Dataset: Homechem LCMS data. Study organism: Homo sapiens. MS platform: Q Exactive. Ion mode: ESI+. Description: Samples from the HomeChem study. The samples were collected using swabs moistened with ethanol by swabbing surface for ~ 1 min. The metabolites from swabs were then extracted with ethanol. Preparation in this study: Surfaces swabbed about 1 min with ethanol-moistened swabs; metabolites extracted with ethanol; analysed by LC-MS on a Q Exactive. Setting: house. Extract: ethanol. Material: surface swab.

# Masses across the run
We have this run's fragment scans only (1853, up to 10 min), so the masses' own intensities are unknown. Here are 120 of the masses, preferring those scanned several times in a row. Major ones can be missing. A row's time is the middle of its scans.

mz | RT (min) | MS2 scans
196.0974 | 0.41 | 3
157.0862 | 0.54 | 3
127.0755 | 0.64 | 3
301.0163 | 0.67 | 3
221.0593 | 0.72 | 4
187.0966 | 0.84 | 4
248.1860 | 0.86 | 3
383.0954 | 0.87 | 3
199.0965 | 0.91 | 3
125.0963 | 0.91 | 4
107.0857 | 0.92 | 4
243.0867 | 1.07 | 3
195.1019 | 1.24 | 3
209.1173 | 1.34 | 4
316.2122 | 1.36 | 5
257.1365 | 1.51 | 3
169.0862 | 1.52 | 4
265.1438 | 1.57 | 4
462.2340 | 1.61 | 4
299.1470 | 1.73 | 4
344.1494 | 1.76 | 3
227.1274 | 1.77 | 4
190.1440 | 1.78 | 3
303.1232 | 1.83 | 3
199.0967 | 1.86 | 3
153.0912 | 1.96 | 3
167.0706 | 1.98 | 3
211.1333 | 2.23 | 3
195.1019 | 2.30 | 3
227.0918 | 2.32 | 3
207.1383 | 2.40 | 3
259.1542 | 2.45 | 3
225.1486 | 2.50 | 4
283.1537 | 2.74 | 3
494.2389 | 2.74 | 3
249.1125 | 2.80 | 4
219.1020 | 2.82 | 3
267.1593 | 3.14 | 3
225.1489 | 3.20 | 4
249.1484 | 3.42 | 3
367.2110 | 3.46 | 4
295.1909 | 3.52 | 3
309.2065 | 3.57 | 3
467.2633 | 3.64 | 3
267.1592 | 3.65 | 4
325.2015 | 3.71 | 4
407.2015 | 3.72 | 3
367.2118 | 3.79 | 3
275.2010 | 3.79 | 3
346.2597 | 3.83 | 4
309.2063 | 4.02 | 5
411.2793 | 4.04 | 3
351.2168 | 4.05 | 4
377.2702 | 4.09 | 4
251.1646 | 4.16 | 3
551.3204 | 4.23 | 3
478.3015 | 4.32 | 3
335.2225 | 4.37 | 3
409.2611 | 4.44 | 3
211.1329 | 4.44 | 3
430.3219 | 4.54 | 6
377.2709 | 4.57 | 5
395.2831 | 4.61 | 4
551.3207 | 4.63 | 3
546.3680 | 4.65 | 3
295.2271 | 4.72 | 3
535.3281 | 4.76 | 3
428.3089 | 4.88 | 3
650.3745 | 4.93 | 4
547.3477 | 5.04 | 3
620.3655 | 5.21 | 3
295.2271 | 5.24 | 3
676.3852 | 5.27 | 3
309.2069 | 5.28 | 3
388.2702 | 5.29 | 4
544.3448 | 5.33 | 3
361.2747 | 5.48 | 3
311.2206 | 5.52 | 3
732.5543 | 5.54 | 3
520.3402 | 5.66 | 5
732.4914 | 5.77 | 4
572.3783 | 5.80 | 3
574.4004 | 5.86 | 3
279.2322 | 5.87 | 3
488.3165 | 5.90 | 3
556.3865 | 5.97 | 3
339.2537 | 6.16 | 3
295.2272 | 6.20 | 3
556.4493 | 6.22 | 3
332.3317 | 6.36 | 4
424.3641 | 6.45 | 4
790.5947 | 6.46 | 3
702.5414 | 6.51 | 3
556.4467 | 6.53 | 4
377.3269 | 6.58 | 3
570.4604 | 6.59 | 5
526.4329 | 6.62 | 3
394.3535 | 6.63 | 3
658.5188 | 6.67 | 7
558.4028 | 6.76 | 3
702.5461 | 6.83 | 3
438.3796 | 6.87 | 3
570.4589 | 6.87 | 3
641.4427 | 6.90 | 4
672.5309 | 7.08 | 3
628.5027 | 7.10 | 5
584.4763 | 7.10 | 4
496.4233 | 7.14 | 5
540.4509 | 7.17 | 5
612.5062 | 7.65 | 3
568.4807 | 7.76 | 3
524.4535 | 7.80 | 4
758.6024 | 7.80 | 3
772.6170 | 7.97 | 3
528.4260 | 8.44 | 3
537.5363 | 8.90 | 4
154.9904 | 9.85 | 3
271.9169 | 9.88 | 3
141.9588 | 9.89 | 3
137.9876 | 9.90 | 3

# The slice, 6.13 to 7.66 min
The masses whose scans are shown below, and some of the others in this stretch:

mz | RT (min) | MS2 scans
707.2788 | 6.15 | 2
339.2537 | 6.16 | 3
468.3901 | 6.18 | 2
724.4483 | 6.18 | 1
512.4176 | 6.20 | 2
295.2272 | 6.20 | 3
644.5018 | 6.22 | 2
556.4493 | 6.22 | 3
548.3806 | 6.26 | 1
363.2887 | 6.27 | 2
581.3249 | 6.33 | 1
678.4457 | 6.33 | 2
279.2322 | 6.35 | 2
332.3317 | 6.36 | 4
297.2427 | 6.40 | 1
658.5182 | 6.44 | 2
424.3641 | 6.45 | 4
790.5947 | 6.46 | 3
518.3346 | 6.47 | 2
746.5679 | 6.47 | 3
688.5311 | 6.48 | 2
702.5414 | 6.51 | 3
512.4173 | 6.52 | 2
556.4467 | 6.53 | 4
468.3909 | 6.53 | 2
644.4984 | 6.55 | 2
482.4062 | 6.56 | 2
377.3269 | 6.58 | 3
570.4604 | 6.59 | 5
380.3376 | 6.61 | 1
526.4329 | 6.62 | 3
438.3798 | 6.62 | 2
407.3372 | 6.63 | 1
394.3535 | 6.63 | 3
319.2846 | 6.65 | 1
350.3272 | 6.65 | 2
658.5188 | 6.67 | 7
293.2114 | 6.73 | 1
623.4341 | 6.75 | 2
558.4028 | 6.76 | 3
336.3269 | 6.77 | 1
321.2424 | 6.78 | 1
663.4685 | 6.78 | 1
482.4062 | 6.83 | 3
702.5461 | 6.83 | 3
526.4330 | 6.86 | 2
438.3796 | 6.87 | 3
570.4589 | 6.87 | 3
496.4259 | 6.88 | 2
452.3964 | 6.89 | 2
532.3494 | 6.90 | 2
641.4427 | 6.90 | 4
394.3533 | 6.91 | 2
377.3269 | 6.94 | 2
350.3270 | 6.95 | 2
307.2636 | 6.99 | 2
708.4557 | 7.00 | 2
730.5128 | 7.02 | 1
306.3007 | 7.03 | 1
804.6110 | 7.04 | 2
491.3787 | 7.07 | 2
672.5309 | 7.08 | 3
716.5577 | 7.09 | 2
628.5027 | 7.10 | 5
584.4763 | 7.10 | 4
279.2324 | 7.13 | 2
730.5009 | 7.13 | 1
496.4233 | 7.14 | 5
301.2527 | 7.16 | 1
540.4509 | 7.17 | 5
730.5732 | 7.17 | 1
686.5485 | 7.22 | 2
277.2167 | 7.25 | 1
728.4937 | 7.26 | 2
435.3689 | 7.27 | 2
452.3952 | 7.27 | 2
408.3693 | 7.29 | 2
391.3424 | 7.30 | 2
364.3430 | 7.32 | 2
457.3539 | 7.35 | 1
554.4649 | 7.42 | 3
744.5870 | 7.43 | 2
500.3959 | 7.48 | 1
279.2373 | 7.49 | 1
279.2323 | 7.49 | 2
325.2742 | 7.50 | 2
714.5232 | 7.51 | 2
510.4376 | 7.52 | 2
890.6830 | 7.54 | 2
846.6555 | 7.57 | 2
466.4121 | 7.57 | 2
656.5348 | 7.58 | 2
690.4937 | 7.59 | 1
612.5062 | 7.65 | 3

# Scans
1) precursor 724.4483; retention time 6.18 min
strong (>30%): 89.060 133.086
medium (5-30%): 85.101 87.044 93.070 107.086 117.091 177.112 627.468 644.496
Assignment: Ion C32H70NO14S+, likely [M+NH4]+ of C32H66O14S; structure open.
Peaks: 85.101 = C6H13+; 87.044 = C4H7O2+; 89.060 = C4H9O2+; 93.070 = C7H9+; 107.086 = C8H11+; 117.091 = C6H13O2+; 177.112 = C8H17O4+; 627.468 = C32H67O11+ loss of H3NO3S
Candidates for C32H66O14S [M+NH4]+, with the chance of each: CCCCCCCCCCCCOCCOCCOCCOCCOCCOCCOCCOCCOCCOCCOS(=O)(=O)O 0.44; something else 0.56

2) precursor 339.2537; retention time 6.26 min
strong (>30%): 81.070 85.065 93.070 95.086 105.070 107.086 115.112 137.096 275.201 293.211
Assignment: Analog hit: FA 18:2;O3 | [M+H-H2O]+ | delta +28.0313 | +C2H4. That gives C20H35O4+. The link is tentative.
Peaks: 81.070 = C6H9+; 93.070 = C7H9+; 95.086 = C7H11+; 105.070 = C8H9+; 107.086 = C8H11+; 137.096 = C9H13O+; 275.201 = C18H27O2+; 293.211 = C18H29O3+ loss of C2H6O

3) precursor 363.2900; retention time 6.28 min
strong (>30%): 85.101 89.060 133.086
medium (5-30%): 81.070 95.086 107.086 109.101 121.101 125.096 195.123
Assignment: Composition C23H39O3+; not identified further. This ion alone may not settle the call.
Peaks: 81.070 = C6H9+; 85.101 = C6H13+; 95.086 = C7H11+; 107.086 = C8H11+; 109.101 = C8H13+

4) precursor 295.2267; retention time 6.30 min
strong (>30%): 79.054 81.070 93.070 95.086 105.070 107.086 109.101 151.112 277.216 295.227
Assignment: Composition C18H31O3+; not identified further.
Peaks: 79.054 = C6H7+; 81.070 = C6H9+; 93.070 = C7H9+; 95.086 = C7H11+; 105.070 = C8H9+; 107.086 = C8H11+; 109.101 = C8H13+; 151.112 = C10H15O+; 277.216 = C18H29O2+ loss of H2O; 295.227 = precursor

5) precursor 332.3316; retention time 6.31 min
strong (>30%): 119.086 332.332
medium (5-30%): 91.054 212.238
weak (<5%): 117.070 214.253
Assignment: Composition C23H42N+; not identified further. Likely class: Benzene and substituted derivatives.
Peaks: 91.054 = C7H7+; 119.086 = C9H11+; 212.238 = C14H30N+; 332.332 = precursor

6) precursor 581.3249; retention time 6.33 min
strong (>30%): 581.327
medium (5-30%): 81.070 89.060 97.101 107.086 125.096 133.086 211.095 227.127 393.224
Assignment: Fragments with one fitting formula: 107.086 C8H11+, 97.101 C7H13+, 89.060 C4H9O2+, 81.070 C6H9+. Often a marker: 89.060 (polyethylene glycol unit); isomers are possible.

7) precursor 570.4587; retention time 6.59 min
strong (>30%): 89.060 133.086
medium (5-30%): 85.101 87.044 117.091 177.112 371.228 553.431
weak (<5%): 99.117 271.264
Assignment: Composition C29H64NO9+; not identified further. Likely class: Organooxygen compounds.
Peaks: 85.101 = C6H13+; 87.044 = C4H7O2+; 89.060 = C4H9O2+; 117.091 = C6H13O2+; 177.112 = C8H17O4+; 371.228 = C16H35O9+; 553.431 = C29H61O9+ loss of NH3

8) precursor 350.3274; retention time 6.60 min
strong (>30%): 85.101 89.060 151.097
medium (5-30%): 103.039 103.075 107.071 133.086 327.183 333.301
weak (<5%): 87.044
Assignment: Ion C19H44NO4+, likely [M+NH4]+ of C19H40O4; structure open. Likely class: Organooxygen compounds.
Peaks: 85.101 = C6H13+; 103.039 = C4H7O3+; 103.075 = C5H11O2+; 107.071 = C4H11O3+; 151.097 = C6H15O4+; 333.301 = C19H41O4+ loss of NH3
Candidates for C19H40O4 [M+NH4]+, with the chance of each: 2-[2-(2-tridecoxyethoxy)ethoxy]ethanol, CCCCCCCCCCCCCOCCOCCOCCO 0.46; 2-[2-[2-(11-methyldodecoxy)ethoxy]ethoxy]ethanol, CC(C)CCCCCCCCCCOCCOCCOCCO 0.05; CCCCCCCCCCCCOCCCOCCOCCO (in silico) 0.03; something else 0.46

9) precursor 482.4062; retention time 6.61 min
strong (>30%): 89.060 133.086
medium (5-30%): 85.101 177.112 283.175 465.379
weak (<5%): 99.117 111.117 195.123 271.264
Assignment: Ion C25H56NO7+, likely [M+NH4]+ of C25H52O7; structure open.
Peaks: 85.101 = C6H13+; 283.175 = C12H27O7+; 465.379 = C25H53O7+ loss of NH3

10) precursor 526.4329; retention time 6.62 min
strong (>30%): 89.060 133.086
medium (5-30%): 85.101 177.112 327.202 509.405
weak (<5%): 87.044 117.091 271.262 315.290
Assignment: Ion C27H60NO8+, likely [M+NH4]+ of C27H56O8; structure open. Likely class: Organooxygen compounds.
Peaks: 85.101 = C6H13+; 117.091 = C6H13O2+; 327.202 = C14H31O8+; 509.405 = C27H57O8+ loss of NH3
Candidates for C27H56O8 [M+NH4]+, with the chance of each: CCCCCCCCCCCCCOCCOCCOCCOCCOCCOCCOCCO 0.19; CCCCCCCCCCCC(C)OCCOCCOCCOCCOCCOCCOCCO (in silico) 0.10; something else 0.71

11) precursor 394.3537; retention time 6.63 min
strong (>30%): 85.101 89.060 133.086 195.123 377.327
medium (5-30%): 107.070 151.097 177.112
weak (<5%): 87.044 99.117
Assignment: Ion C21H48NO5+, likely [M+NH4]+ of C21H44O5; structure open. Likely class: Organooxygen compounds.
Peaks: 85.101 = C6H13+; 87.044 = C4H7O2+; 107.070 = C4H11O3+; 151.097 = C6H15O4+; 195.123 = C8H19O5+; 377.327 = C21H45O5+ loss of NH3
Candidates for C21H44O5 [M+NH4]+, with the chance of each: 2-[2-[2-(2-tridecoxyethoxy)ethoxy]ethoxy]ethanol, CCCCCCCCCCCCCOCCOCCOCCOCCO 0.39; 2-[2-[2-[2-(11-methyldodecoxy)ethoxy]ethoxy]ethoxy]ethanol, CC(C)CCCCCCCCCCOCCOCCOCCOCCO 0.11; CCCCCCCCCC(C)CCOCCOCCOCCOCCO (in silico) 0.03; something else 0.47

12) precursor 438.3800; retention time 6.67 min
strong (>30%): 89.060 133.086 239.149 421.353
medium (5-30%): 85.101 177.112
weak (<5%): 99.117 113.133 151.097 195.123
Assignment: Ion C23H52NO6+, likely [M+NH4]+ of C23H48O6; structure open. Likely class: Organooxygen compounds.
Peaks: 85.101 = C6H13+; 151.097 = C6H15O4+; 239.149 = C10H23O6+; 421.353 = C23H49O6+ loss of NH3

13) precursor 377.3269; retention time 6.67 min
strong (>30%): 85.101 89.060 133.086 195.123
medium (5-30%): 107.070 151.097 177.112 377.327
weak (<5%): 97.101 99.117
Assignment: Appears at about the same time as scan 11, and the two masses fit one molecule, C21H44O5, as [M+NH4]+ there and [M+H]+ here. That would make the ion C21H45O5+.
Peaks: 85.101 = C6H13+; 107.070 = C4H11O3+; 151.097 = C6H15O4+; 195.123 = C8H19O5+; 377.327 = precursor
Candidates for C21H44O5 [M+H]+, with the chance of each: 2-[2-[2-(2-tridecoxyethoxy)ethoxy]ethoxy]ethanol, CCCCCCCCCCCCCOCCOCCOCCOCCO 0.43; 2-[2-[2-[2-(11-methyldodecoxy)ethoxy]ethoxy]ethoxy]ethanol, CC(C)CCCCCCCCCCOCCOCCOCCOCCO 0.05; something else 0.52

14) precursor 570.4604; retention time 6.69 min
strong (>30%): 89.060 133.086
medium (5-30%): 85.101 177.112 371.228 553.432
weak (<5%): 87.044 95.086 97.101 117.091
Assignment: Level 3: related to the [M+NH4]+ ion of Polidocanol, CCCCCCCCCCCCOCCOCCOCCOCCOCCOCCOCCOCCOCCO, with -CH2O (-30.0106 Da). Formula C29H60O9, [M+NH4]+. The formula is firmer than the structure.
Peaks: 85.101 = C6H13+; 87.044 = C4H7O2+; 89.060 = C4H9O2+; 97.101 = C7H13+; 117.091 = C6H13O2+; 177.112 = C8H17O4+; 371.228 = C16H35O9+; 553.432 = C29H61O9+ loss of NH3

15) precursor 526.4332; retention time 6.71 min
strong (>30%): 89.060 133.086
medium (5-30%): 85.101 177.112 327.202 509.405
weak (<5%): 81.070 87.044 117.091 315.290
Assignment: Ion C27H60NO8+, likely [M+NH4]+ of C27H56O8; structure open. Likely class: Organooxygen compounds.
Peaks: 85.101 = C6H13+; 117.091 = C6H13O2+; 327.202 = C14H31O8+; 509.405 = C27H57O8+ loss of NH3
Candidates for C27H56O8 [M+NH4]+, with the chance of each: CCCCCCCCCCCCCOCCOCCOCCOCCOCCOCCOCCO 0.19; CCCCCCCCCCCC(C)OCCOCCOCCOCCOCCOCCOCCO (in silico) 0.10; something else 0.71

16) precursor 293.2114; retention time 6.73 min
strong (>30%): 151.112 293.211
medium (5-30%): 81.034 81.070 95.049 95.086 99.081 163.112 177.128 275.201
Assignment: Composition C18H29O3+; not identified further.
Peaks: 81.034 = C5H5O+; 81.070 = C6H9+; 95.049 = C6H7O+; 95.086 = C7H11+; 99.081 = C6H11O+; 151.112 = C10H15O+; 163.112 = C11H15O+; 177.128 = C12H17O+; 275.201 = C18H27O2+ loss of H2O; 293.211 = precursor

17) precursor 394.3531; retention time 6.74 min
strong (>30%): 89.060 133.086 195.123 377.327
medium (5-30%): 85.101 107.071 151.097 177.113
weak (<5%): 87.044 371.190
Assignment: Ion C21H48NO5+, likely [M+NH4]+ of C21H44O5; structure open.
Peaks: 85.101 = C6H13+; 107.071 = C4H11O3+; 151.097 = C6H15O4+; 195.123 = C8H19O5+; 377.327 = C21H45O5+ loss of NH3
Candidates for C21H44O5 [M+NH4]+, with the chance of each: 2-[2-[2-(2-tridecoxyethoxy)ethoxy]ethoxy]ethanol, CCCCCCCCCCCCCOCCOCCOCCOCCO 0.13; 2-[2-[2-(2-tridecan-7-yloxyethoxy)ethoxy]ethoxy]ethanol, CCCCCCC(CCCCCC)OCCOCCOCCOCCO 0.06; CCCCCCCCCCCC(C)OCCOCCOCCOCCO (in silico) 0.04; something else 0.77

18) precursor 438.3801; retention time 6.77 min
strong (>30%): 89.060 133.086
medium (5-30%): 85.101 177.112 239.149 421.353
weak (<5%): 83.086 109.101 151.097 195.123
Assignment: Ion C23H52NO6+, likely [M+NH4]+ of C23H48O6; structure open. Likely class: Organooxygen compounds.
Peaks: 85.101 = C6H13+; 151.097 = C6H15O4+; 195.123 = C8H19O5+; 239.149 = C10H23O6+; 421.353 = C23H49O6+ loss of NH3

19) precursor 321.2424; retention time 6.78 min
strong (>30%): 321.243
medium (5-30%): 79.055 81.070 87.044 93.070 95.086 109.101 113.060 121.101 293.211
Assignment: Composition C20H33O3+; not identified further.
Peaks: 79.055 = C6H7+; 81.070 = C6H9+; 87.044 = C4H7O2+; 93.070 = C7H9+; 95.086 = C7H11+; 109.101 = C8H13+; 113.060 = C6H9O2+; 293.211 = C18H29O3+ loss of C2H4; 321.243 = precursor

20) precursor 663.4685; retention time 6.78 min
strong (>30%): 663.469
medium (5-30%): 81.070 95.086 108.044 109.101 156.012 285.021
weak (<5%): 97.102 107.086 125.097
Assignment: Composition C33H68NaO11+; not identified further. This ion alone may not settle the call.

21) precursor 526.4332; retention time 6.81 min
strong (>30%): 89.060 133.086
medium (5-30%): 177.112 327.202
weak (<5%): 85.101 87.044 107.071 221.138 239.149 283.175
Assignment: Ion C27H60NO8+, likely [M+NH4]+ of C27H56O8; structure open. Likely class: Organooxygen compounds.
Peaks: 327.202 = C14H31O8+
Candidates for C27H56O8 [M+NH4]+, with the chance of each: CCCCCCCCCCCCCOCCOCCOCCOCCOCCOCCOCCO 0.19; CCCCCCCCCCCC(C)OCCOCCOCCOCCOCCOCCOCCO (in silico) 0.10; something else 0.71

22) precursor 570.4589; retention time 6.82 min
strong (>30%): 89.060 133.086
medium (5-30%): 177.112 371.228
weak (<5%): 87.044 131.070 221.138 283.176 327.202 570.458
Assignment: Ion C29H64NO9+, likely [M+NH4]+ of C29H60O9; structure open. Likely class: Organooxygen compounds.
Peaks: 87.044 = C4H7O2+; 89.060 = C4H9O2+; 177.112 = C8H17O4+; 371.228 = C16H35O9+; 570.458 = precursor
Candidates for C29H60O9 [M+NH4]+, with the chance of each: CCCCCCCCCCCC(C)OCCOCCOCCOCCOCCOCCOCCOCCO 0.26; CCCCCCCCCCCCCOCCOCCOCCOCCOCCOCCOCCOCCO 0.14; CCCCCCCCCCC(CC)OCCOCCOCCOCCOCCOCCOCCOCCO (in silico) 0.04; CCCCCCC(CCCCCC)OCCOCCOCCOCCOCCOCCOCCOCCO (in silico) 0.03; something else 0.53

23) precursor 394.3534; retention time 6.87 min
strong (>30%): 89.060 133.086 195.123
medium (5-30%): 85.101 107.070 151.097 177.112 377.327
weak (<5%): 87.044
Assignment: Ion C21H48NO5+, likely [M+NH4]+ of C21H44O5; structure open.
Peaks: 85.101 = C6H13+; 107.070 = C4H11O3+; 151.097 = C6H15O4+; 195.123 = C8H19O5+; 377.327 = C21H45O5+ loss of NH3
Candidates for C21H44O5 [M+NH4]+, with the chance of each: 2-[2-[2-(2-tridecoxyethoxy)ethoxy]ethoxy]ethanol, CCCCCCCCCCCCCOCCOCCOCCOCCO 0.13; 2-[2-[2-(2-tridecan-7-yloxyethoxy)ethoxy]ethoxy]ethanol, CCCCCCC(CCCCCC)OCCOCCOCCOCCO 0.06; CCCCCCCCCCCC(C)OCCOCCOCCOCCO (in silico) 0.04; something else 0.77

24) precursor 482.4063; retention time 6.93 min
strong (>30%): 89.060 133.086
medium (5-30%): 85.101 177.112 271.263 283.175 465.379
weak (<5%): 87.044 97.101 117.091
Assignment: Ion C25H56NO7+, likely [M+NH4]+ of C25H52O7; structure open.
Peaks: 85.101 = C6H13+; 283.175 = C12H27O7+; 465.379 = C25H53O7+ loss of NH3

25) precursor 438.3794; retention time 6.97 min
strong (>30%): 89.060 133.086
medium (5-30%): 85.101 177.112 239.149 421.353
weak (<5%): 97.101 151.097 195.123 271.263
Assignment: Ion C23H52NO6+, likely [M+NH4]+ of C23H48O6; structure open.
Peaks: 85.101 = C6H13+; 239.149 = C10H23O6+; 421.353 = C23H49O6+ loss of NH3

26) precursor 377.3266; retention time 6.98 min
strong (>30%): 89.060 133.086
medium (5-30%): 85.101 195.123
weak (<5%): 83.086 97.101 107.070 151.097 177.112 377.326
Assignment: Appears at about the same time as scan 23, and the two masses fit one molecule, C21H44O5, as [M+NH4]+ there and [M+H]+ here. The ion is then C21H45O5+.
Peaks: 85.101 = C6H13+; 107.070 = C4H11O3+; 151.097 = C6H15O4+; 195.123 = C8H19O5+; 377.326 = precursor

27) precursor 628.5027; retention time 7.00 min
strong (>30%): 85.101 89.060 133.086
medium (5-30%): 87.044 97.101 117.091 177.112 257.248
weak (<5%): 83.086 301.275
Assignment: Composition C32H70NO10+; not identified further. Likely class: Organooxygen compounds.
Peaks: 83.086 = C6H11+; 85.101 = C6H13+; 87.044 = C4H7O2+; 89.060 = C4H9O2+; 97.101 = C7H13+; 117.091 = C6H13O2+; 177.112 = C8H17O4+; 257.248 = C16H33O2+; 301.275 = C18H37O3+

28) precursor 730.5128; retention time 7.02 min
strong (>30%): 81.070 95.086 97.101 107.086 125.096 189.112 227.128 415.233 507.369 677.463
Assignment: Ion formula probably C39H72NO11+.
Peaks: 81.070 = C6H9+; 95.086 = C7H11+; 97.101 = C7H13+; 107.086 = C8H11+; 189.112 = C9H17O4+; 227.128 = C12H19O4+; 415.233 = C21H35O8+; 507.369 = C30H51O6+; 677.463 = C39H65O9+ loss of 2 H2O + NH3

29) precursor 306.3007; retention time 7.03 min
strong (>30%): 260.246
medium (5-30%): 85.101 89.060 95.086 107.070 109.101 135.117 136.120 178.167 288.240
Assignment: Composition C17H40NO3+; not identified further. This ion alone may not settle the call.

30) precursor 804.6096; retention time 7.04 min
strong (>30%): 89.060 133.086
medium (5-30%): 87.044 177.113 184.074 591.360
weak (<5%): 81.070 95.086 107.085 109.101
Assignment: Fragments with one fitting formula: 89.060 C4H9O2+, 87.044 C4H7O2+. Often a marker: 89.060 (polyethylene glycol unit); isomers are possible.

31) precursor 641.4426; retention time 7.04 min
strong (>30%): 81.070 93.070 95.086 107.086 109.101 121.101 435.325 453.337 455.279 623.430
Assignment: Composition C39H61O7+; not identified further.
Peaks: 81.070 = C6H9+; 93.070 = C7H9+; 95.086 = C7H11+; 107.086 = C8H11+; 109.101 = C8H13+; 435.325 = C30H43O2+; 453.337 = C30H45O3+; 455.279 = C28H39O5+; 623.430 = C39H59O6+ loss of H2O

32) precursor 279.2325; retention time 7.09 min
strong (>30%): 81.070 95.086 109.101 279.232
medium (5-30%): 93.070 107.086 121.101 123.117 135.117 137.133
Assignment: Composition C18H31O2+; not identified further. Likely class: Fatty Acyls.
Peaks: 81.070 = C6H9+; 93.070 = C7H9+; 95.086 = C7H11+; 107.086 = C8H11+; 109.101 = C8H13+; 123.117 = C9H15+; 135.117 = C10H15+; 137.133 = C10H17+; 279.232 = precursor

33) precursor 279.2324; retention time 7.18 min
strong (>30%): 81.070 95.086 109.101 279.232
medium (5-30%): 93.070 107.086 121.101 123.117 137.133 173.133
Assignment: [M+H]+ of FA 18:3, C18H30O2; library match, given at the level the spectrum supports. Compound class: fatty acid.
Peaks: 81.070 = C6H9+; 93.070 = C7H9+; 95.086 = C7H11+; 107.086 = C8H11+; 109.101 = C8H13+; 123.117 = C9H15+; 137.133 = C10H17+; 279.232 = precursor

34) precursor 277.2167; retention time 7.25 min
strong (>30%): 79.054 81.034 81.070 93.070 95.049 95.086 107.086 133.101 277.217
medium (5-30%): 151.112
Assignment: Composition C18H29O2+; not identified further.
Peaks: 79.054 = C6H7+; 81.034 = C5H5O+; 81.070 = C6H9+; 93.070 = C7H9+; 95.049 = C6H7O+; 95.086 = C7H11+; 107.086 = C8H11+; 151.112 = C10H15O+; 277.217 = precursor

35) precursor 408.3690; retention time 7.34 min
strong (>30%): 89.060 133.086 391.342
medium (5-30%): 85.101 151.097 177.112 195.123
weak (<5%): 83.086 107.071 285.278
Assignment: Tentatively 2-[2-[2-(2-tetradecoxyethoxy)ethoxy]ethoxy]ethanol, CCCCCCCCCCCCCCOCCOCCOCCOCCO or a related isomer (C22H46O5, [M+NH4]+). Likely class: Organooxygen compounds.
Peaks: 85.101 = C6H13+; 107.071 = C4H11O3+; 151.097 = C6H15O4+; 195.123 = C8H19O5+; 391.342 = C22H47O5+ loss of NH3

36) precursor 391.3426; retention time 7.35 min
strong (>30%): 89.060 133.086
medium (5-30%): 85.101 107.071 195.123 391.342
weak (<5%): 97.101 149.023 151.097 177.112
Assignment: Comes out with scan 35, and the two masses fit one molecule, C22H46O5, as [M+NH4]+ there and [M+H]+ here. That would make the ion C22H47O5+.
Peaks: 85.101 = C6H13+; 107.071 = C4H11O3+; 151.097 = C6H15O4+; 195.123 = C8H19O5+; 391.342 = precursor

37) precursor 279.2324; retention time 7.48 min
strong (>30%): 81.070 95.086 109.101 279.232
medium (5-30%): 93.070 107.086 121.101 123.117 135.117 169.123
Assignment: Composition C18H31O2+; not identified further.
Peaks: 81.070 = C6H9+; 93.070 = C7H9+; 95.086 = C7H11+; 107.086 = C8H11+; 109.101 = C8H13+; 123.117 = C9H15+; 135.117 = C10H15+; 169.123 = C10H17O2+; 279.232 = precursor

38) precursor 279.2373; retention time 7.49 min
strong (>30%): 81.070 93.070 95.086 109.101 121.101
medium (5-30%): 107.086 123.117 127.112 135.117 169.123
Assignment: No annotation.

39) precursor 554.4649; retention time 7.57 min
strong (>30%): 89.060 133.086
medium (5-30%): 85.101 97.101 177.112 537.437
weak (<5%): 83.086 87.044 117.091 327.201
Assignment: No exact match. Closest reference: Polidocanol, CCCCCCCCCCCCOCCOCCOCCOCCOCCOCCOCCOCCOCCO ([M+NH4]+ 600.4681), shifted by -46.0055 (-CH2O2). Formula C29H60O8, [M+NH4]+. The formula is firmer than the structure.
Peaks: 83.086 = C6H11+; 85.101 = C6H13+; 87.044 = C4H7O2+; 97.101 = C7H13+; 117.091 = C6H13O2+; 327.201 = C14H31O8+; 537.437 = C29H61O8+ loss of NH3

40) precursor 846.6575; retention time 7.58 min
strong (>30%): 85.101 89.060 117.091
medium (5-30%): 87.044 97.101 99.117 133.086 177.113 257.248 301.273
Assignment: Ion C43H92NO14+, likely [M+NH4]+ of C43H88O14; structure open.
Peaks: 85.101 = C6H13+; 87.044 = C4H7O2+; 89.060 = C4H9O2+; 97.101 = C7H13+; 99.117 = C7H15+; 117.091 = C6H13O2+; 177.113 = C8H17O4+; 257.248 = C16H33O2+; 301.273 = C18H37O3+

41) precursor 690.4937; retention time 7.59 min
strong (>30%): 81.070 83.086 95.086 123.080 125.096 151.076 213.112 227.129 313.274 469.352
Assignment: Ranked ion formulas (unconfirmed): C40H68NO8+ 0.77. The first would be C40H67NO8 as [M+H]+. Assuming C40H68NO8+: assigned product ions: 469.352 C27H49O6+, 313.274 C19H37O3+, 227.129 C12H19O4+, 213.112 C11H17O4+, 151.076 C9H11O2+, 95.086 C7H11+, 83.086 C6H11+, 81.070 C6H9+.

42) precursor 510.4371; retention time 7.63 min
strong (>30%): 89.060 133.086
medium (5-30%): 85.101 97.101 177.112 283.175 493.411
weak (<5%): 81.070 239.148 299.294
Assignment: Ion C27H60NO7+, likely [M+NH4]+ of C27H56O7; structure open. Likely class: Organooxygen compounds.
Peaks: 85.101 = C6H13+; 97.101 = C7H13+; 283.175 = C12H27O7+; 493.411 = C27H57O7+ loss of NH3
Candidates for C27H56O7 [M+NH4]+, with the chance of each: CCCCCCCCCCCCCCCOCCOCCOCCOCCOCCOCCO 0.50; something else 0.50

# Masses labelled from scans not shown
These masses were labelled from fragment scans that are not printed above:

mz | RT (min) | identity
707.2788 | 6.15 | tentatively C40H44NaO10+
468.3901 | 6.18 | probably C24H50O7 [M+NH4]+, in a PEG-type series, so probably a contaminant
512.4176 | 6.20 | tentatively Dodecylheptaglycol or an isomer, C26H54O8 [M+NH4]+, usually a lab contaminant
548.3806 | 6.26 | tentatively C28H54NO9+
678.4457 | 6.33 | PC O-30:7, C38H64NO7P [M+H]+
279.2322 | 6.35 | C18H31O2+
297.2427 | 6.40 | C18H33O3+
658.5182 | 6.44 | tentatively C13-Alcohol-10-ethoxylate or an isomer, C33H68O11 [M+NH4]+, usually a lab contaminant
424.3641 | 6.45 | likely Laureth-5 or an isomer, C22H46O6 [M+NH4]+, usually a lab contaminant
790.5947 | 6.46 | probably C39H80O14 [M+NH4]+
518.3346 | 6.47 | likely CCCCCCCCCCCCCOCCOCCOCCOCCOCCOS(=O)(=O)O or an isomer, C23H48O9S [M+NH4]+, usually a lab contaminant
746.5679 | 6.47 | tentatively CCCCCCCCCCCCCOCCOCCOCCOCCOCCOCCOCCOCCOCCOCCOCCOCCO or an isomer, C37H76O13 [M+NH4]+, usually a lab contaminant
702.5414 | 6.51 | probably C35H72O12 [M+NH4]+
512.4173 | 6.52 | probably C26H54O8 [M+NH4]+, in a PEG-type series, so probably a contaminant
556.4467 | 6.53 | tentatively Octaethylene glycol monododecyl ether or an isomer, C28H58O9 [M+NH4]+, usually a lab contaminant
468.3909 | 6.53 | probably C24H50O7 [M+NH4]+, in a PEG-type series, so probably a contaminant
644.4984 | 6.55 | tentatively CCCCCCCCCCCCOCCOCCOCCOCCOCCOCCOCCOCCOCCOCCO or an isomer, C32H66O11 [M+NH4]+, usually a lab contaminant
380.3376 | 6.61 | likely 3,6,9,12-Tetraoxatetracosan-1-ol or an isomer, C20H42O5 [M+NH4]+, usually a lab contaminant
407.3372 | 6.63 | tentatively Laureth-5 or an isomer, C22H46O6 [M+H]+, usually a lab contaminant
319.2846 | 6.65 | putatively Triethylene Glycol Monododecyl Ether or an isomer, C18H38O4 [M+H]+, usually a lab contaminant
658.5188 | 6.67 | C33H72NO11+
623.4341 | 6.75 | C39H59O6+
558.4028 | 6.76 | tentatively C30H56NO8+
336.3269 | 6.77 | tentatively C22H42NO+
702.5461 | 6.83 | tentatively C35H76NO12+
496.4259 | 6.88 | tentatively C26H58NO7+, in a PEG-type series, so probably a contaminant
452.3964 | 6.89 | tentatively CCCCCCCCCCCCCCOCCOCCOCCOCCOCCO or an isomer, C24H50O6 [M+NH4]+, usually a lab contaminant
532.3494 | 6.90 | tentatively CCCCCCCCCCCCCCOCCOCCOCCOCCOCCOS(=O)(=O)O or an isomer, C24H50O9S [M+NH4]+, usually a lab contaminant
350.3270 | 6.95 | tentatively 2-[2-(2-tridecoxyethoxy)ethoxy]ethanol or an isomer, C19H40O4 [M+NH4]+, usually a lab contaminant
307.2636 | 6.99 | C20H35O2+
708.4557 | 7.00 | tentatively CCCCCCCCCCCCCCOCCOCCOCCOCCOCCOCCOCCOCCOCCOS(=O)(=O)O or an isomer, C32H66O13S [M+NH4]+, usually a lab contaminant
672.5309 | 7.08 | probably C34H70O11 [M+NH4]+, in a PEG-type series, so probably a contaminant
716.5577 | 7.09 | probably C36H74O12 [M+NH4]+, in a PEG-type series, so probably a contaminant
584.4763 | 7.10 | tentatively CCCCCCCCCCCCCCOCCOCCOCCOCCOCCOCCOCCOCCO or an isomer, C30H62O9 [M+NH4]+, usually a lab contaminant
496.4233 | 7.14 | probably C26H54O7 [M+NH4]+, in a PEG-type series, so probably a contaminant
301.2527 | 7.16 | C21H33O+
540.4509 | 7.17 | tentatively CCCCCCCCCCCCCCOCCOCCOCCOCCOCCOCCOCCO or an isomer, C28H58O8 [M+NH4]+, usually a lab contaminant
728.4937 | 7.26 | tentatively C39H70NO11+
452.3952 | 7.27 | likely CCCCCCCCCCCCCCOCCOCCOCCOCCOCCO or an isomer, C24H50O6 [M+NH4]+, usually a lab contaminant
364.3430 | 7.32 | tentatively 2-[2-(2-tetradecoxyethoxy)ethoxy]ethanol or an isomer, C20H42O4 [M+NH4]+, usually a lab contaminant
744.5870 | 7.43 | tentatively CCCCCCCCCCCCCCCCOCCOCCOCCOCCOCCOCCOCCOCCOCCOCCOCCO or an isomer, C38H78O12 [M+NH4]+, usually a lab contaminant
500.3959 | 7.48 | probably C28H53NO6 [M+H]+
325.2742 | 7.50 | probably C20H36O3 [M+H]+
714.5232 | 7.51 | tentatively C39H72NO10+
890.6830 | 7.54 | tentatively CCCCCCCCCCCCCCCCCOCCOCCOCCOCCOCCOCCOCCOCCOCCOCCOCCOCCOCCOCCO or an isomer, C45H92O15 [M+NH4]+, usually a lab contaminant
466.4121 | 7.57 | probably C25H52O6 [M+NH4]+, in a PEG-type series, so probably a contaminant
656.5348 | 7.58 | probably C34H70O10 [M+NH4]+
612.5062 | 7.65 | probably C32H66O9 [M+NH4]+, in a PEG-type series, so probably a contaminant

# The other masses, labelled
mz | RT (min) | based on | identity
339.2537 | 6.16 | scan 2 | C20H35O4+
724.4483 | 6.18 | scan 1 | probably C32H66O14S [M+NH4]+, in a PEG-type series, so probably a contaminant
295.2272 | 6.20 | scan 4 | C18H31O3+
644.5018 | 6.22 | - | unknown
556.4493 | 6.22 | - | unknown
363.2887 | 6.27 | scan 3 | probably C23H39O3+
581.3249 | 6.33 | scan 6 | unknown
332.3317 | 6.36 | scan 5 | C23H42N+
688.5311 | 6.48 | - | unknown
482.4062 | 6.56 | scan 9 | probably C25H52O7 [M+NH4]+, in a PEG-type series, so probably a contaminant
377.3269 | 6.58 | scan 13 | probably C21H44O5 [M+H]+
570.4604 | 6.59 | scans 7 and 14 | probably C29H60O9 [M+NH4]+, in a PEG-type series, so probably a contaminant
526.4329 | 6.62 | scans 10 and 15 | probably C27H56O8 [M+NH4]+, in a PEG-type series, so probably a contaminant
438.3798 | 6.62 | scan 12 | probably C23H48O6 [M+NH4]+, in a PEG-type series, so probably a contaminant
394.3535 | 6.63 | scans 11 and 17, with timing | probably [M+NH4]+ of the molecule that gives 377.3269 (C21H44O5)
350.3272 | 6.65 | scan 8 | probably C19H40O4 [M+NH4]+, in a PEG-type series, so probably a contaminant
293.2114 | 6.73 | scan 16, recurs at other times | C18H29O3+ (perhaps background, or a peak's tail)
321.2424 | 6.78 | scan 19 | C20H33O3+
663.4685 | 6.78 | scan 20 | probably C33H68NaO11+
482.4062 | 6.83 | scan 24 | probably C25H52O7 [M+NH4]+, in a PEG-type series, so probably a contaminant
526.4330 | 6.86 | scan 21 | probably C27H56O8 [M+NH4]+, in a PEG-type series, so probably a contaminant
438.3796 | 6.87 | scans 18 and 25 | probably C23H48O6 [M+NH4]+, in a PEG-type series, so probably a contaminant
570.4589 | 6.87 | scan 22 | probably C29H60O9 [M+NH4]+, in a PEG-type series, so probably a contaminant
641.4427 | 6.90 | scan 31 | C39H61O7+
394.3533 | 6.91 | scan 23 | probably C21H44O5 [M+NH4]+, in a PEG-type series, so probably a contaminant
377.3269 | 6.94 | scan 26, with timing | probably [M+H]+ of the molecule that gives 394.3533 (C21H44O5), in a PEG-type series, so probably a contaminant
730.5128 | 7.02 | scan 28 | tentatively C39H72NO11+
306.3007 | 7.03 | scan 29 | probably C17H40NO3+, in a PEG-type series, so probably a contaminant
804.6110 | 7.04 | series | probably a PEG-type polymer or detergent, one of a series 44.026 Da apart in neutral mass
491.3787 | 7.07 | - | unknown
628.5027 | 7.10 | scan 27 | C32H70NO10+, in a PEG-type series, so probably a contaminant
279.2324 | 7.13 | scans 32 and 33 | putatively FA 18:3, C18H30O2 [M+H]+
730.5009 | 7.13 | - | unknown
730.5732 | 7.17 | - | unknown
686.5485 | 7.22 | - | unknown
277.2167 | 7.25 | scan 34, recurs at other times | C18H29O2+ (perhaps background, or a peak's tail)
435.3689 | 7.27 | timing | probably [M+H]+ of the molecule that gives 452.3952 (likely CCCCCCCCCCCCCCOCCOCCOCCOCCOCCO or an isomer), usually a lab contaminant
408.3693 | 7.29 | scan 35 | tentatively 2-[2-[2-(2-tetradecoxyethoxy)ethoxy]ethoxy]ethanol or an isomer, C22H46O5 [M+NH4]+, usually a lab contaminant
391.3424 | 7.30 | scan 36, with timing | probably [M+H]+ of the molecule that gives 408.3693 (C22H46O5), usually a lab contaminant
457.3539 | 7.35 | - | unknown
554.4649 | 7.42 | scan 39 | probably C29H60O8 [M+NH4]+, in a PEG-type series, so probably a contaminant
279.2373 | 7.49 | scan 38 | unknown
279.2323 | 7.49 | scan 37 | C18H31O2+
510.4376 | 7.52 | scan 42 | probably C27H56O7 [M+NH4]+, in a PEG-type series, so probably a contaminant
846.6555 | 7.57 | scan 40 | probably C43H88O14 [M+NH4]+, in a PEG-type series, so probably a contaminant
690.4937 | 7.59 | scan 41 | unknown

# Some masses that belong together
- At 6.58 min, 2 masses probably come from one molecule, C21H44O5: 377.3269 [M+H]+ and 394.3535 [M+NH4]+.
- At 6.91 min, 2 masses probably come from one molecule, C21H44O5, in a PEG-type series, so probably a contaminant: 394.3533 [M+NH4]+ and 377.3269 [M+H]+.
- At 7.27 min, 2 masses probably come from one molecule, likely CCCCCCCCCCCCCCOCCOCCOCCOCCOCCO or an isomer (C24H50O6), usually a lab contaminant: 452.3952 [M+NH4]+ and 435.3689 [M+H]+.
- At 7.29 min, 2 masses probably come from one molecule, tentatively 2-[2-[2-(2-tetradecoxyethoxy)ethoxy]ethoxy]ethanol or an isomer (C22H46O5), usually a lab contaminant: 408.3693 [M+NH4]+ and 391.3424 [M+H]+.